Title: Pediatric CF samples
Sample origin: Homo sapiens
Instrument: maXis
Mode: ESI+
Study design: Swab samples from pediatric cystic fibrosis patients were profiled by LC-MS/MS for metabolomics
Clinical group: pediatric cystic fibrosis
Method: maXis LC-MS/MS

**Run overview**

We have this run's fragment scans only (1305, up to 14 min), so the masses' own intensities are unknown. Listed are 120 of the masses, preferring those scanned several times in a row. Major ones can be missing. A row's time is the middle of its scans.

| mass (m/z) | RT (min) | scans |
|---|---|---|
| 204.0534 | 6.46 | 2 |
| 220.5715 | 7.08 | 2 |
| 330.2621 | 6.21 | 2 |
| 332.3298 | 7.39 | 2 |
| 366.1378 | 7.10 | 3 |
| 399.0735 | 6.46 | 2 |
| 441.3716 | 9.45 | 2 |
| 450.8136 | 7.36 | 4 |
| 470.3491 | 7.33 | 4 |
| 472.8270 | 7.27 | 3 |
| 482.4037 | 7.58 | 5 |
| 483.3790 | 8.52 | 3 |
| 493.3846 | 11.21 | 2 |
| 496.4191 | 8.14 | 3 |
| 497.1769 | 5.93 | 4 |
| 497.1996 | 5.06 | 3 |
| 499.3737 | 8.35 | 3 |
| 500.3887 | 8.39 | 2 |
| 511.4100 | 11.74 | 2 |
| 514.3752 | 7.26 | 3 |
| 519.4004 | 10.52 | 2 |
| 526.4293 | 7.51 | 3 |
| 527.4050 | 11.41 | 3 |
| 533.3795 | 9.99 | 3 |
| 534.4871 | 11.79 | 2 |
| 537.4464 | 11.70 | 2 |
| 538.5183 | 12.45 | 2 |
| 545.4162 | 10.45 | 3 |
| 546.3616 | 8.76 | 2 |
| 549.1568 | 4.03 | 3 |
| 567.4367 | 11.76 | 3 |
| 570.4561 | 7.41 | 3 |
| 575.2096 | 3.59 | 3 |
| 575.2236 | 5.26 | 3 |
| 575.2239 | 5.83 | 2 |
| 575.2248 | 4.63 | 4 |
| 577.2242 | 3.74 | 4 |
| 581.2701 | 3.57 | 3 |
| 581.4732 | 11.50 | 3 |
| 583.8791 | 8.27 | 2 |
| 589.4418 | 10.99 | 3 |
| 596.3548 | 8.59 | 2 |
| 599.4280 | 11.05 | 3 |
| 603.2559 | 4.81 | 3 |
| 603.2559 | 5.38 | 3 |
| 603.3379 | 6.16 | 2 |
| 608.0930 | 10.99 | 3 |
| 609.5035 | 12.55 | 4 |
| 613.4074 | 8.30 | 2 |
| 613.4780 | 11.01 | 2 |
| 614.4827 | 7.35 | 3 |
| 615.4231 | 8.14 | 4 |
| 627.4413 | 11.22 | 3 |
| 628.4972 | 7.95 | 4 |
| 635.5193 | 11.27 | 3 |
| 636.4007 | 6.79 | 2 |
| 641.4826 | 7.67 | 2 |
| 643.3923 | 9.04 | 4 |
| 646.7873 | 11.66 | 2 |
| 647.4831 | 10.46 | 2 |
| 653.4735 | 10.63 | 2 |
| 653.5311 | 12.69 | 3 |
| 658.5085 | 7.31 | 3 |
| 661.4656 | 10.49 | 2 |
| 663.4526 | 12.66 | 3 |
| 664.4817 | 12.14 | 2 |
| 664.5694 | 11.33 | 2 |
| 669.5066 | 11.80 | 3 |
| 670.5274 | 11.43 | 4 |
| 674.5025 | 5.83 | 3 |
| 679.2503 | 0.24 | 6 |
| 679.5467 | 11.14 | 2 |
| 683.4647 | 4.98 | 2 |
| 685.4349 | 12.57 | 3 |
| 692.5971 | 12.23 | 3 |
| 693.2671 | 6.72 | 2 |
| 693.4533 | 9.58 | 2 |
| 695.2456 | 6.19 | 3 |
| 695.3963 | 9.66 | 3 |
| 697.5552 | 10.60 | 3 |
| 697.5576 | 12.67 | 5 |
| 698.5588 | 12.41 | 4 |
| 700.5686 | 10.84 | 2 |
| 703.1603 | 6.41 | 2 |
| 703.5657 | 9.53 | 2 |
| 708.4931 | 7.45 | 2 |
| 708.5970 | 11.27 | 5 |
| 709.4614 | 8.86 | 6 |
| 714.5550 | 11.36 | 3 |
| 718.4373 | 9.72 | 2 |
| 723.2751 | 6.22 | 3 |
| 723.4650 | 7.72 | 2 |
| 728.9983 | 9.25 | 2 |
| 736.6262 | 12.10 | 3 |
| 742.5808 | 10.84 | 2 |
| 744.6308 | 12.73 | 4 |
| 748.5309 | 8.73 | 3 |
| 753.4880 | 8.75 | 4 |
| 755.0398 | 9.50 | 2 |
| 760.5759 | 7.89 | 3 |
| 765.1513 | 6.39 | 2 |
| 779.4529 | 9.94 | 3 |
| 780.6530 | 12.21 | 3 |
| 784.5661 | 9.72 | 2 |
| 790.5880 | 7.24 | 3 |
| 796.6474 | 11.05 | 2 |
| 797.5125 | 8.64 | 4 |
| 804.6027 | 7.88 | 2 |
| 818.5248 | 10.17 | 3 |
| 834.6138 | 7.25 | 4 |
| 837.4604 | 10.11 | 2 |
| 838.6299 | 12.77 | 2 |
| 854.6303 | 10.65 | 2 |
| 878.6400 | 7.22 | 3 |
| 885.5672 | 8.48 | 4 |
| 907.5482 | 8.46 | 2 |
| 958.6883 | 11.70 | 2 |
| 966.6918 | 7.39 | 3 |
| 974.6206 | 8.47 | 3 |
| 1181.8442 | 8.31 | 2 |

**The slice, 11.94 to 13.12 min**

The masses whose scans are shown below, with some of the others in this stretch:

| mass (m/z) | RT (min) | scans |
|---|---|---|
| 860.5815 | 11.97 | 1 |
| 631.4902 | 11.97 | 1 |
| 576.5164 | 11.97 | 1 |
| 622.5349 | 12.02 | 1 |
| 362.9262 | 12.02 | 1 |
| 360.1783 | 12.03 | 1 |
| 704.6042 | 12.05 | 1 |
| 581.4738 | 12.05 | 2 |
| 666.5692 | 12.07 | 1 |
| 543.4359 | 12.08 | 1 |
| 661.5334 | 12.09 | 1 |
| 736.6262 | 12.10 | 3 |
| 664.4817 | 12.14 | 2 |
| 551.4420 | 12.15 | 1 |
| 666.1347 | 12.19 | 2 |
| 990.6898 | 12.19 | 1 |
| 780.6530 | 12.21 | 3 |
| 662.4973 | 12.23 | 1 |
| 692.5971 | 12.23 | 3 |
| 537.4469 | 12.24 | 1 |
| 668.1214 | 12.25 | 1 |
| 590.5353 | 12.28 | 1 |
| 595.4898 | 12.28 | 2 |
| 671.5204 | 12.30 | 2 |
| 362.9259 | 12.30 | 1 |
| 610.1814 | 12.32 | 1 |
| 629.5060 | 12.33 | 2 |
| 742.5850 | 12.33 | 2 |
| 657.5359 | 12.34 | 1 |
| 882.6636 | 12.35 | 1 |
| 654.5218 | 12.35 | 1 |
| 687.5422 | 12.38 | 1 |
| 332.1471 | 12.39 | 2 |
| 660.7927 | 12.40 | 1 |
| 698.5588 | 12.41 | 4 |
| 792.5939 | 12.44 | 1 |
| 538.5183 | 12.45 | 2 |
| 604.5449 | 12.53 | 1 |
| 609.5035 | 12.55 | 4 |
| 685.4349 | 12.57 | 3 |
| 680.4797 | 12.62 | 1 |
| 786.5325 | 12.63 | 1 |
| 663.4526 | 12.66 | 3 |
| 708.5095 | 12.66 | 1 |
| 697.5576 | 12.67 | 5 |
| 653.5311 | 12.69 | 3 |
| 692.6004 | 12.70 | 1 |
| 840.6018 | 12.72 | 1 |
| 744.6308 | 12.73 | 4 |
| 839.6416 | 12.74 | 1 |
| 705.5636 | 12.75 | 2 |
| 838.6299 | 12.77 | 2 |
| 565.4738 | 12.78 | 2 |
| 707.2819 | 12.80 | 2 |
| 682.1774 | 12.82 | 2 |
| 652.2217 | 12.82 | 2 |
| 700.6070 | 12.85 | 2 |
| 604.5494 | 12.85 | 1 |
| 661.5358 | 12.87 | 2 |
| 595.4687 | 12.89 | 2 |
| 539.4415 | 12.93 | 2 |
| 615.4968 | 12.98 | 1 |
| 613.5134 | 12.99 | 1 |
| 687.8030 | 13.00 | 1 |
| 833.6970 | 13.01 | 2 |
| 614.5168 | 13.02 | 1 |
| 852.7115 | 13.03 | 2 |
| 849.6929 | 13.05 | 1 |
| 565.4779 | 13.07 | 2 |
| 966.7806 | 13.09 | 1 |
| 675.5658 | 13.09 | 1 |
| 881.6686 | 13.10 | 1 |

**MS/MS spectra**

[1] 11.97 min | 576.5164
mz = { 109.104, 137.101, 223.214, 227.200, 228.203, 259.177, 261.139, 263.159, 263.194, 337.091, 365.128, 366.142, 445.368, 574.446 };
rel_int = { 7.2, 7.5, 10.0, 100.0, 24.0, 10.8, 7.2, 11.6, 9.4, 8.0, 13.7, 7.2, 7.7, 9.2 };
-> Likely formula C33H66O6 ([M+NH4]+, ion C33H70NO6+). This scan alone may not settle the call. Confidence 0.81.
Possible structures for C33H66O6 [M+NH4]+ (probability):
2-[2-[2-(2-tridecoxyethoxy)ethoxy]ethoxy]ethyl dodecanoate, CCCCCCCCCCCCCOCCOCCOCCOCCOC(=O)CCCCCCCCCCC, p=41%
not listed, p=59%
Assigned peaks:
227.200 = C14H27O2+

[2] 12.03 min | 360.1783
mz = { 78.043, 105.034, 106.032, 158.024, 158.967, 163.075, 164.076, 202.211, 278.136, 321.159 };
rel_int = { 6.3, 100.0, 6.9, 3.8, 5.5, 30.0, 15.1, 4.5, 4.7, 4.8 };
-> Tentative composition C20H26NO5+. The call may need more than this one scan. Confidence 0.54.
Possible structures for C20H22O5 [M+NH4]+ (probability):
Di(propylene glycol) dibenzoate, CC(COCC(C)OC(=O)c1ccccc1)OC(=O)c1ccccc1, p=27%
3-(3-benzoyloxypropoxy)propyl benzoate, O=C(OCCCOCCCOC(=O)c1ccccc1)c1ccccc1, p=5%
2-(2-benzoyloxypropoxy)propyl benzoate, CC(COC(=O)c1ccccc1)OCC(C)OC(=O)c1ccccc1, p=5%
not listed, p=63%
Assigned peaks:
105.034 = C7H5O+
163.075 = C10H11O2+

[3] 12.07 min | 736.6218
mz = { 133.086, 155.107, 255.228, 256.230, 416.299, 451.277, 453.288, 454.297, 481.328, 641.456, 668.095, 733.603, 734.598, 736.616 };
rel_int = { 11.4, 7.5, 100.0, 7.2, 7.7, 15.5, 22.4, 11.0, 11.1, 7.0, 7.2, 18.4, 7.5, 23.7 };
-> Fragments with one fitting formula: 155.107 C9H15O2+, 133.086 C6H13O3+.

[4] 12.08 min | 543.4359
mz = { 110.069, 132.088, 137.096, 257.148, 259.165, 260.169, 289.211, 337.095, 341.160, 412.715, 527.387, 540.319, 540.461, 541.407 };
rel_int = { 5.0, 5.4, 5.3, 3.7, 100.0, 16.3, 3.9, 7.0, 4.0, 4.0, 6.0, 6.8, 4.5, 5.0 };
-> Ranked ion formulas (unconfirmed): C30H59N2O6+ 0.16.

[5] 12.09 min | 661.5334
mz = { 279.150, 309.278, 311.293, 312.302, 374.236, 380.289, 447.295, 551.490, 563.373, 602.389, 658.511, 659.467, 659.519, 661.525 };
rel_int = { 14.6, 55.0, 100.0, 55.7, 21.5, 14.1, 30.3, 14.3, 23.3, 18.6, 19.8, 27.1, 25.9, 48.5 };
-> Tentative composition C39H74NaO6+. This ion alone may not settle the call.

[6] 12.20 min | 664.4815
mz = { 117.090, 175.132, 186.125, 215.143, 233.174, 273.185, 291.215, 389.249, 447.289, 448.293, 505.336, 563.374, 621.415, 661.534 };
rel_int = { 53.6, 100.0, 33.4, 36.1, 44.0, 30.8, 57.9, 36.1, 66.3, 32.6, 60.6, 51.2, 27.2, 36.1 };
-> Unassigned.

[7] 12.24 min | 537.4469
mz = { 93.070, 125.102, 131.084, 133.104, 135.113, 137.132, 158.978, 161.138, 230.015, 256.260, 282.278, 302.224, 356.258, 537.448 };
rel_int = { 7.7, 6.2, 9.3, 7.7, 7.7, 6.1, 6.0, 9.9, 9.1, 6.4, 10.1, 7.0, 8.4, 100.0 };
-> Tentative composition C31H62NaO5+. This ion alone may not settle the call.

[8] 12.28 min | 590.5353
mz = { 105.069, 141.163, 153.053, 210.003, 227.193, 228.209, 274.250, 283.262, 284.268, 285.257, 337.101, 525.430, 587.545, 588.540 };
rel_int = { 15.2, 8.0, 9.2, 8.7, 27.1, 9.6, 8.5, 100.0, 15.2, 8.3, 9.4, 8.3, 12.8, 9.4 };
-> Fragments with one fitting formula: 141.163 C10H21+.

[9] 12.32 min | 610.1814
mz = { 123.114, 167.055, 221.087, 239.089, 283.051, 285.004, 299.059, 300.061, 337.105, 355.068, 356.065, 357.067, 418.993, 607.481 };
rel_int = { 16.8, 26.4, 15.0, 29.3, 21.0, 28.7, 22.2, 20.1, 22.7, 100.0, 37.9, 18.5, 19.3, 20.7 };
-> Reads as siloxane background ion. This scan alone may not settle the call. Confidence 0.93.

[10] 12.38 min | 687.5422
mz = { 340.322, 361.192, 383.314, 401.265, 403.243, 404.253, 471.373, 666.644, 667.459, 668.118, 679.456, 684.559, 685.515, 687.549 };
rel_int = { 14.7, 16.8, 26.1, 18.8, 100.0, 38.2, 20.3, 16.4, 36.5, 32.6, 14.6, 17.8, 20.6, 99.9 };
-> Not annotated.

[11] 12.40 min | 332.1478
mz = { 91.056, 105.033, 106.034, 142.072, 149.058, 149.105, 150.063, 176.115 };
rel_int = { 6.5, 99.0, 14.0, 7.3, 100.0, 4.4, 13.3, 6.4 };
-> [M+NH4]+ of C18H18O5: Diethylene glycol dibenzoate, O=C(OCCOCCOC(=O)c1ccccc1)c1ccccc1. Confidence 0.91. Class: Benzene and substituted derivatives. This scan alone may not settle the call.
Possible structures for C18H18O5 [M+NH4]+ (probability):
Diethylene glycol dibenzoate, O=C(OCCOCCOC(=O)c1ccccc1)c1ccccc1, p=91%
not listed, p=9%
Assigned peaks:
105.033 = C7H5O+ benzoyl
149.058 = C9H9O2+ (*CCOC(=O)c1ccccc1)

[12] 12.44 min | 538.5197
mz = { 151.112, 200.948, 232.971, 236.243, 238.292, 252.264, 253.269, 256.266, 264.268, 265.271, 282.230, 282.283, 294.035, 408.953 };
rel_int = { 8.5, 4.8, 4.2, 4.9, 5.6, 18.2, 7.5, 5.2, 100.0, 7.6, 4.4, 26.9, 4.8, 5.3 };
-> [M+H]+ of Cer 34:1;O2, C34H67NO3. This scan alone may not settle the call. Confidence 0.92.
Assigned peaks:
151.112 = C10H15O+
264.268 = C18H34N+

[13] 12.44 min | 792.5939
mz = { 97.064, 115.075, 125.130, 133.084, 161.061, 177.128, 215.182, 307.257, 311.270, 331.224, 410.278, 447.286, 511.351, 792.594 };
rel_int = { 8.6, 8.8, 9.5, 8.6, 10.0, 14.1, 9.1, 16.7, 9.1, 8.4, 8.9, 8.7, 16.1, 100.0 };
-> Tentative composition C44H83NNaO9+. This ion alone may not settle the call.

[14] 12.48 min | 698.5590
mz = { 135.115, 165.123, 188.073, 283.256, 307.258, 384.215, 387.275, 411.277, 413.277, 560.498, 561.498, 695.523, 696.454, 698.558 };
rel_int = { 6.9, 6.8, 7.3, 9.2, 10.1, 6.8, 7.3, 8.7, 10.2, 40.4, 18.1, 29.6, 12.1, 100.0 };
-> Fragments with one fitting formula: 165.123 C6H17N2O3+.

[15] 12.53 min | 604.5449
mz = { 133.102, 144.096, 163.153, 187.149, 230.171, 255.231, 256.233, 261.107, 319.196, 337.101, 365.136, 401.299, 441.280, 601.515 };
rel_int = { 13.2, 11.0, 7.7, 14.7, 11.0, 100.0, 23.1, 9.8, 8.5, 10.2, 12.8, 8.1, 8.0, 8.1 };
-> Unknown.

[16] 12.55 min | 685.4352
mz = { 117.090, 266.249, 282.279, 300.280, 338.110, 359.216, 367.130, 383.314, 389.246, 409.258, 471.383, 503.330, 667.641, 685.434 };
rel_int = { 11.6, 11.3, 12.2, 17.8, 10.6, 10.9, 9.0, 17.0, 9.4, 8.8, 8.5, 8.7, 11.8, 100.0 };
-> Tentative composition C42H63NaO4P+. This ion alone may not settle the call.

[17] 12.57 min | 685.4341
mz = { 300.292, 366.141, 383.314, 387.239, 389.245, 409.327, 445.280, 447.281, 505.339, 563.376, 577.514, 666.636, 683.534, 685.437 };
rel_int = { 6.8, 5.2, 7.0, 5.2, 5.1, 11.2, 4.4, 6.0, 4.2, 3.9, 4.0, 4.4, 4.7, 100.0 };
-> Tentative composition C42H63NaO4P+. This ion alone may not settle the call.

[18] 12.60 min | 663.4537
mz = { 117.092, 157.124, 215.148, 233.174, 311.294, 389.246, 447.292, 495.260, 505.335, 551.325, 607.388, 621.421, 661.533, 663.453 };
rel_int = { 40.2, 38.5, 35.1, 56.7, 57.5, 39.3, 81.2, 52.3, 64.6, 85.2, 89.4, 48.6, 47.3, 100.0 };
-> The ion is C42H64O4P+. This scan alone may not settle the call.

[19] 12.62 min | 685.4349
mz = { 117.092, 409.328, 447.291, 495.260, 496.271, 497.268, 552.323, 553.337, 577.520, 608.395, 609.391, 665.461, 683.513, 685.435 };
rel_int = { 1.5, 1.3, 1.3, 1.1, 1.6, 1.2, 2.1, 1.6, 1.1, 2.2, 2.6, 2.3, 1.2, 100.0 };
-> Tentative composition C42H63NaO4P+. This ion alone may not settle the call.

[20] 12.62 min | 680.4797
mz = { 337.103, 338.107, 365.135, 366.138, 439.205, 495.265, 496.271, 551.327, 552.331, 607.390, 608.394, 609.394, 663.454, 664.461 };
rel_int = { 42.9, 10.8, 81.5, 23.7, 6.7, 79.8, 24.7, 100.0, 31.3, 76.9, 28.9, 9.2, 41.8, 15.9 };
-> Likely Tris(2,4-di-tert-butylphenyl)phosphate, CC(C)(C)c1ccc(OP(=O)(Oc2ccc(C(C)(C)C)cc2C(C)(C)C)Oc2ccc(C(C)(C)C)cc2C(C)(C)C)c(C(C)(C)C)c1 (C42H63O4P, [M+NH4]+). Confidence 0.72. Class: Organic phosphoric acids and derivatives. This scan alone may not settle the call.
Possible structures for C42H63O4P [M+NH4]+ (probability):
Tris(2,4-di-tert-butylphenyl)phosphate, CC(C)(C)c1ccc(OP(=O)(Oc2ccc(C(C)(C)C)cc2C(C)(C)C)Oc2ccc(C(C)(C)C)cc2C(C)(C)C)c(C(C)(C)C)c1, p=72%
not listed, p=28%
Assigned peaks:
495.265 = C30H40O4P+
551.327 = C34H48O4P+
607.390 = C38H56O4P+
663.454 = C42H64O4P+

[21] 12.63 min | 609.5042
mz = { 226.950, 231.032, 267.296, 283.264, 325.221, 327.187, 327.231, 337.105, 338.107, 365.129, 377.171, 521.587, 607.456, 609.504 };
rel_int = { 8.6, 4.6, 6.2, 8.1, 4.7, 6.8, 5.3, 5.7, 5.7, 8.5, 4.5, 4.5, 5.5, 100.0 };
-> Tentative composition C37H69O6+. This scan alone may not settle the call.

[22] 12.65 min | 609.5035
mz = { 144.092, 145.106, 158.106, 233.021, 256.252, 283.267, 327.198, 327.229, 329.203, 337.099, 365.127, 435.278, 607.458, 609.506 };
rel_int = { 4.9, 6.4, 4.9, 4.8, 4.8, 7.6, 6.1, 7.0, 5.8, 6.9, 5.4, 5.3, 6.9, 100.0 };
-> Tentative composition C37H69O6+. This scan alone may not settle the call.

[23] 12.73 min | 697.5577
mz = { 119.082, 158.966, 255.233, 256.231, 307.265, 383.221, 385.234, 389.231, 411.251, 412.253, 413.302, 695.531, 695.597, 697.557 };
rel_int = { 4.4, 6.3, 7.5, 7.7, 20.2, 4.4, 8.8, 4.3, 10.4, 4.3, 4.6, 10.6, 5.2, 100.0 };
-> Unknown.

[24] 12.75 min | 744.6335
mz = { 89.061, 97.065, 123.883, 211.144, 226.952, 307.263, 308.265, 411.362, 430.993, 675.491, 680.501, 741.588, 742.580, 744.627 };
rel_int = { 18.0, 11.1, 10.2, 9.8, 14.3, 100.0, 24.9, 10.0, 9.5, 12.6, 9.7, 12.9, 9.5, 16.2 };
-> Fragments with one fitting formula: 97.065 C6H9O+.

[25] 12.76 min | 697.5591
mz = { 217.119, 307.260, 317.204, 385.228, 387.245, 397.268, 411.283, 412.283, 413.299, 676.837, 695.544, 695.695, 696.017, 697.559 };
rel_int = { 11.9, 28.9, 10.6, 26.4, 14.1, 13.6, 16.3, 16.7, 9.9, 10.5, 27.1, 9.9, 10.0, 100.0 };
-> No annotation.

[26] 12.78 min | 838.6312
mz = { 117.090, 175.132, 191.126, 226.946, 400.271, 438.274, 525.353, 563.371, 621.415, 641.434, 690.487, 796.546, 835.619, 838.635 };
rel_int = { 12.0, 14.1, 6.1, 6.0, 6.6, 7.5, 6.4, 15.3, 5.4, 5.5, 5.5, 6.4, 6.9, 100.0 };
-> Tentative composition C46H89NNaO10+. This ion alone may not settle the call.

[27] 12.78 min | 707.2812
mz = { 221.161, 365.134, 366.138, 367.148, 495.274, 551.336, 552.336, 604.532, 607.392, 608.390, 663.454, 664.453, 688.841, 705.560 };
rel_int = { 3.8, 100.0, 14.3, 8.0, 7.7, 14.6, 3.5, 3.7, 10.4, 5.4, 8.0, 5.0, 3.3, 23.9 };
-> Tentative composition C40H44NaO10+. Confidence 0.59.
Assigned peaks:
365.134 = C20H22NaO5+
367.148 = C29H19+
495.274 = C30H39O6+

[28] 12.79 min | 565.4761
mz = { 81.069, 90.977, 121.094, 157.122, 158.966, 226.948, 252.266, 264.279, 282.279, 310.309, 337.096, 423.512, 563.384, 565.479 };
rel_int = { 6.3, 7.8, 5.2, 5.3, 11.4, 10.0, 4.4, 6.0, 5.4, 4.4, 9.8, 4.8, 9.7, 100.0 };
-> Tentative composition C33H66NaO5+. This ion alone may not settle the call.

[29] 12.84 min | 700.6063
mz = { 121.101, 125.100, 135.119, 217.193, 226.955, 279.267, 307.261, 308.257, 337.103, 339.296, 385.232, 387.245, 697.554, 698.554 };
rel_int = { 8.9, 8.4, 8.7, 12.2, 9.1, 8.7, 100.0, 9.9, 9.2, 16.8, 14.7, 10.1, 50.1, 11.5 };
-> Tentative composition C41H82NO7+.

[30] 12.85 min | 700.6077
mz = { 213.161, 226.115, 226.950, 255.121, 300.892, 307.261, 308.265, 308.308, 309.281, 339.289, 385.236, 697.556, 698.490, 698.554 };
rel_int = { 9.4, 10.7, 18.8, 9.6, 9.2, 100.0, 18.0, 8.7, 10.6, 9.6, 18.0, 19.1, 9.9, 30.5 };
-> Tentative composition C41H82NO7+.

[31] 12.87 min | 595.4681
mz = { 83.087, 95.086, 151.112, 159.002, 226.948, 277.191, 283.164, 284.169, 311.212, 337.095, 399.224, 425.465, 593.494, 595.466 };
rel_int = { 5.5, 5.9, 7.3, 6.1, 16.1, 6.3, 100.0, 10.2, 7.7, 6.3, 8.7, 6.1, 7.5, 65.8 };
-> Fragments with one fitting formula: 151.112 C10H15O+, 95.086 C7H11+.

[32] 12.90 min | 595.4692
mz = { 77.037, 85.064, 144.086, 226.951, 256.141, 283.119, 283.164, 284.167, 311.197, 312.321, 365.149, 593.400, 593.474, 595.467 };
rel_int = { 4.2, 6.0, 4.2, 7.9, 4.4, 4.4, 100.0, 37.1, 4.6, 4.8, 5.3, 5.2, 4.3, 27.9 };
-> Tentative composition C39H63O4+. This scan alone may not settle the call. Much of the strong signal is not assigned to this ion.

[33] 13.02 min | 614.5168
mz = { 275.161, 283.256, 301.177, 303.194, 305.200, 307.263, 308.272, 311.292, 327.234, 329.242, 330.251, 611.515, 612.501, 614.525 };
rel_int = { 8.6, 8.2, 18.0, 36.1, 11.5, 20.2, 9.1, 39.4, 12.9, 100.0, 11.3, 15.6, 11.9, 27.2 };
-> Tentative composition C38H70NaO4+. The selected precursor is its M+1 isotope peak.

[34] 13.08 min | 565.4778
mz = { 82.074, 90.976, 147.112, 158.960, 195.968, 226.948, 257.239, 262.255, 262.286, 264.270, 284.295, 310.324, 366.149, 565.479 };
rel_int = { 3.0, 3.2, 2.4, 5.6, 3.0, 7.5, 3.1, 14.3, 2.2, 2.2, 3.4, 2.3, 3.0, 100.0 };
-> Tentative composition C33H66NaO5+. This ion alone may not settle the call.

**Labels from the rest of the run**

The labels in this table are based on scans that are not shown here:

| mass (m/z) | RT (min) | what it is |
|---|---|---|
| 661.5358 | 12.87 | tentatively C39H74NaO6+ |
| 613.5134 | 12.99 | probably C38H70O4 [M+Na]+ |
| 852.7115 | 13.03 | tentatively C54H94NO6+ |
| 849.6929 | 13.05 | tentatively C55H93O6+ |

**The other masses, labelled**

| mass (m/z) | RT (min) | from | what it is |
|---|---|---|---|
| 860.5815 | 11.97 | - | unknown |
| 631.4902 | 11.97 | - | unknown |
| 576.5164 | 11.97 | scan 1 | probably C33H66O6 [M+NH4]+, in a PEG-type series, so probably a contaminant |
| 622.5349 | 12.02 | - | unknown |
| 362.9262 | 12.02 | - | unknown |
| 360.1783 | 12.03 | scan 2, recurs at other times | tentatively C20H26NO5+ (perhaps background, or a peak's tail) |
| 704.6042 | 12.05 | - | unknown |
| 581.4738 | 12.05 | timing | probably [M+Na]+ of the molecule that gives 576.5164 (C33H66O6), in a PEG-type series, so probably a contaminant |
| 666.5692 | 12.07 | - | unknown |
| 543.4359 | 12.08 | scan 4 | unknown |
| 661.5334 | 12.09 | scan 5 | tentatively C39H74NaO6+ |
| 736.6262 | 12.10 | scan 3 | unknown |
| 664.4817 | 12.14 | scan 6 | unknown |
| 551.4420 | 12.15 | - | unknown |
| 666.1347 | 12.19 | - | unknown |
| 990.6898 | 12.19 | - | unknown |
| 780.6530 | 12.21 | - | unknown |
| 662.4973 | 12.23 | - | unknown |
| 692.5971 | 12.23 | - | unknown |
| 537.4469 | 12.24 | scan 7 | tentatively C31H62NaO5+ |
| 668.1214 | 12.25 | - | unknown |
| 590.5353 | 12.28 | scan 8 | unknown |
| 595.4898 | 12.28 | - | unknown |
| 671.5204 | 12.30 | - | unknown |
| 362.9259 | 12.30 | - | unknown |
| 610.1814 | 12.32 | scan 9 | probably a siloxane background ion |
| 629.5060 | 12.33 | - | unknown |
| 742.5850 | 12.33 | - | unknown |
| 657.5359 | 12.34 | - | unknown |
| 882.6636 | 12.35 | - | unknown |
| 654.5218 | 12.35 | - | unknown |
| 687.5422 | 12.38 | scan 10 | unknown |
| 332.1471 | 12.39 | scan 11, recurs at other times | likely Diethylene glycol dibenzoate, C18H18O5 [M+NH4]+, usually a lab contaminant (perhaps background, or a peak's tail) |
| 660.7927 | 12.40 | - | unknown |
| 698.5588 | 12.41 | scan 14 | unknown |
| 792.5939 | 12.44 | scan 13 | tentatively C44H83NNaO9+ |
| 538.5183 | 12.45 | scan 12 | likely Cer 34:1;O2, C34H67NO3 [M+H]+ |
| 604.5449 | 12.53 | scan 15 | unknown |
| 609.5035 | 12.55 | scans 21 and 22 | tentatively C37H69O6+ |
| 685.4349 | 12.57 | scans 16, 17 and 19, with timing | probably [M+Na]+ of the molecule that gives 680.4797 (likely Tris(2,4-di-tert-butylphenyl)phosphate), usually a lab contaminant |
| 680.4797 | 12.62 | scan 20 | likely Tris(2,4-di-tert-butylphenyl)phosphate, C42H63O4P [M+NH4]+, usually a lab contaminant |
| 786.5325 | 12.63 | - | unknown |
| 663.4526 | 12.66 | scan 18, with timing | probably [M+H]+ of the molecule that gives 680.4797 (likely Tris(2,4-di-tert-butylphenyl)phosphate), usually a lab contaminant |
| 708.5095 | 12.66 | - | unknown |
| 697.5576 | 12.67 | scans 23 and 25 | unknown |
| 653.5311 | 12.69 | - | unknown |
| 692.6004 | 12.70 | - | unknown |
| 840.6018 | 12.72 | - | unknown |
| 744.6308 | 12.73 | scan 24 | unknown |
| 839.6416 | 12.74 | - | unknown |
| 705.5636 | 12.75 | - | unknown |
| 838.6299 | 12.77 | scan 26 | tentatively C46H89NNaO10+ |
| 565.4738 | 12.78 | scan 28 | tentatively C33H66NaO5+ |
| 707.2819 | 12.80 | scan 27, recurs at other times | tentatively C40H44NaO10+ (perhaps background, or a peak's tail) |
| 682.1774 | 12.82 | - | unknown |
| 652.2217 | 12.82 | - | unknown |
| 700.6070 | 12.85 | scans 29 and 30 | tentatively C41H82NO7+ |
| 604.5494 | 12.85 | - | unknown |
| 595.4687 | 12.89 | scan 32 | tentatively C39H63O4+ (the spectrum may be mixed) |
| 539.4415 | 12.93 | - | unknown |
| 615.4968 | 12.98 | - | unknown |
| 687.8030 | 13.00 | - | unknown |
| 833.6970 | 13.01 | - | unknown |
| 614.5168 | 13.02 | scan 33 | perhaps an isotope peak of C38H70NaO4+ |
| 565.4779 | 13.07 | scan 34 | tentatively C33H66NaO5+ |
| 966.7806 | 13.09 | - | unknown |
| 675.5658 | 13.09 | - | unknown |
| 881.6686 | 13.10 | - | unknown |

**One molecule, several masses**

- At 11.97 min, 2 masses probably come from one molecule, C33H66O6, in a PEG-type series, so probably a contaminant: 576.5164 [M+NH4]+ and 581.4738 [M+Na]+.
- At 12.62 min, 3 masses probably come from one molecule, likely Tris(2,4-di-tert-butylphenyl)phosphate (C42H63O4P), usually a lab contaminant: 680.4797 [M+NH4]+, 663.4526 [M+H]+ and 685.4349 [M+Na]+.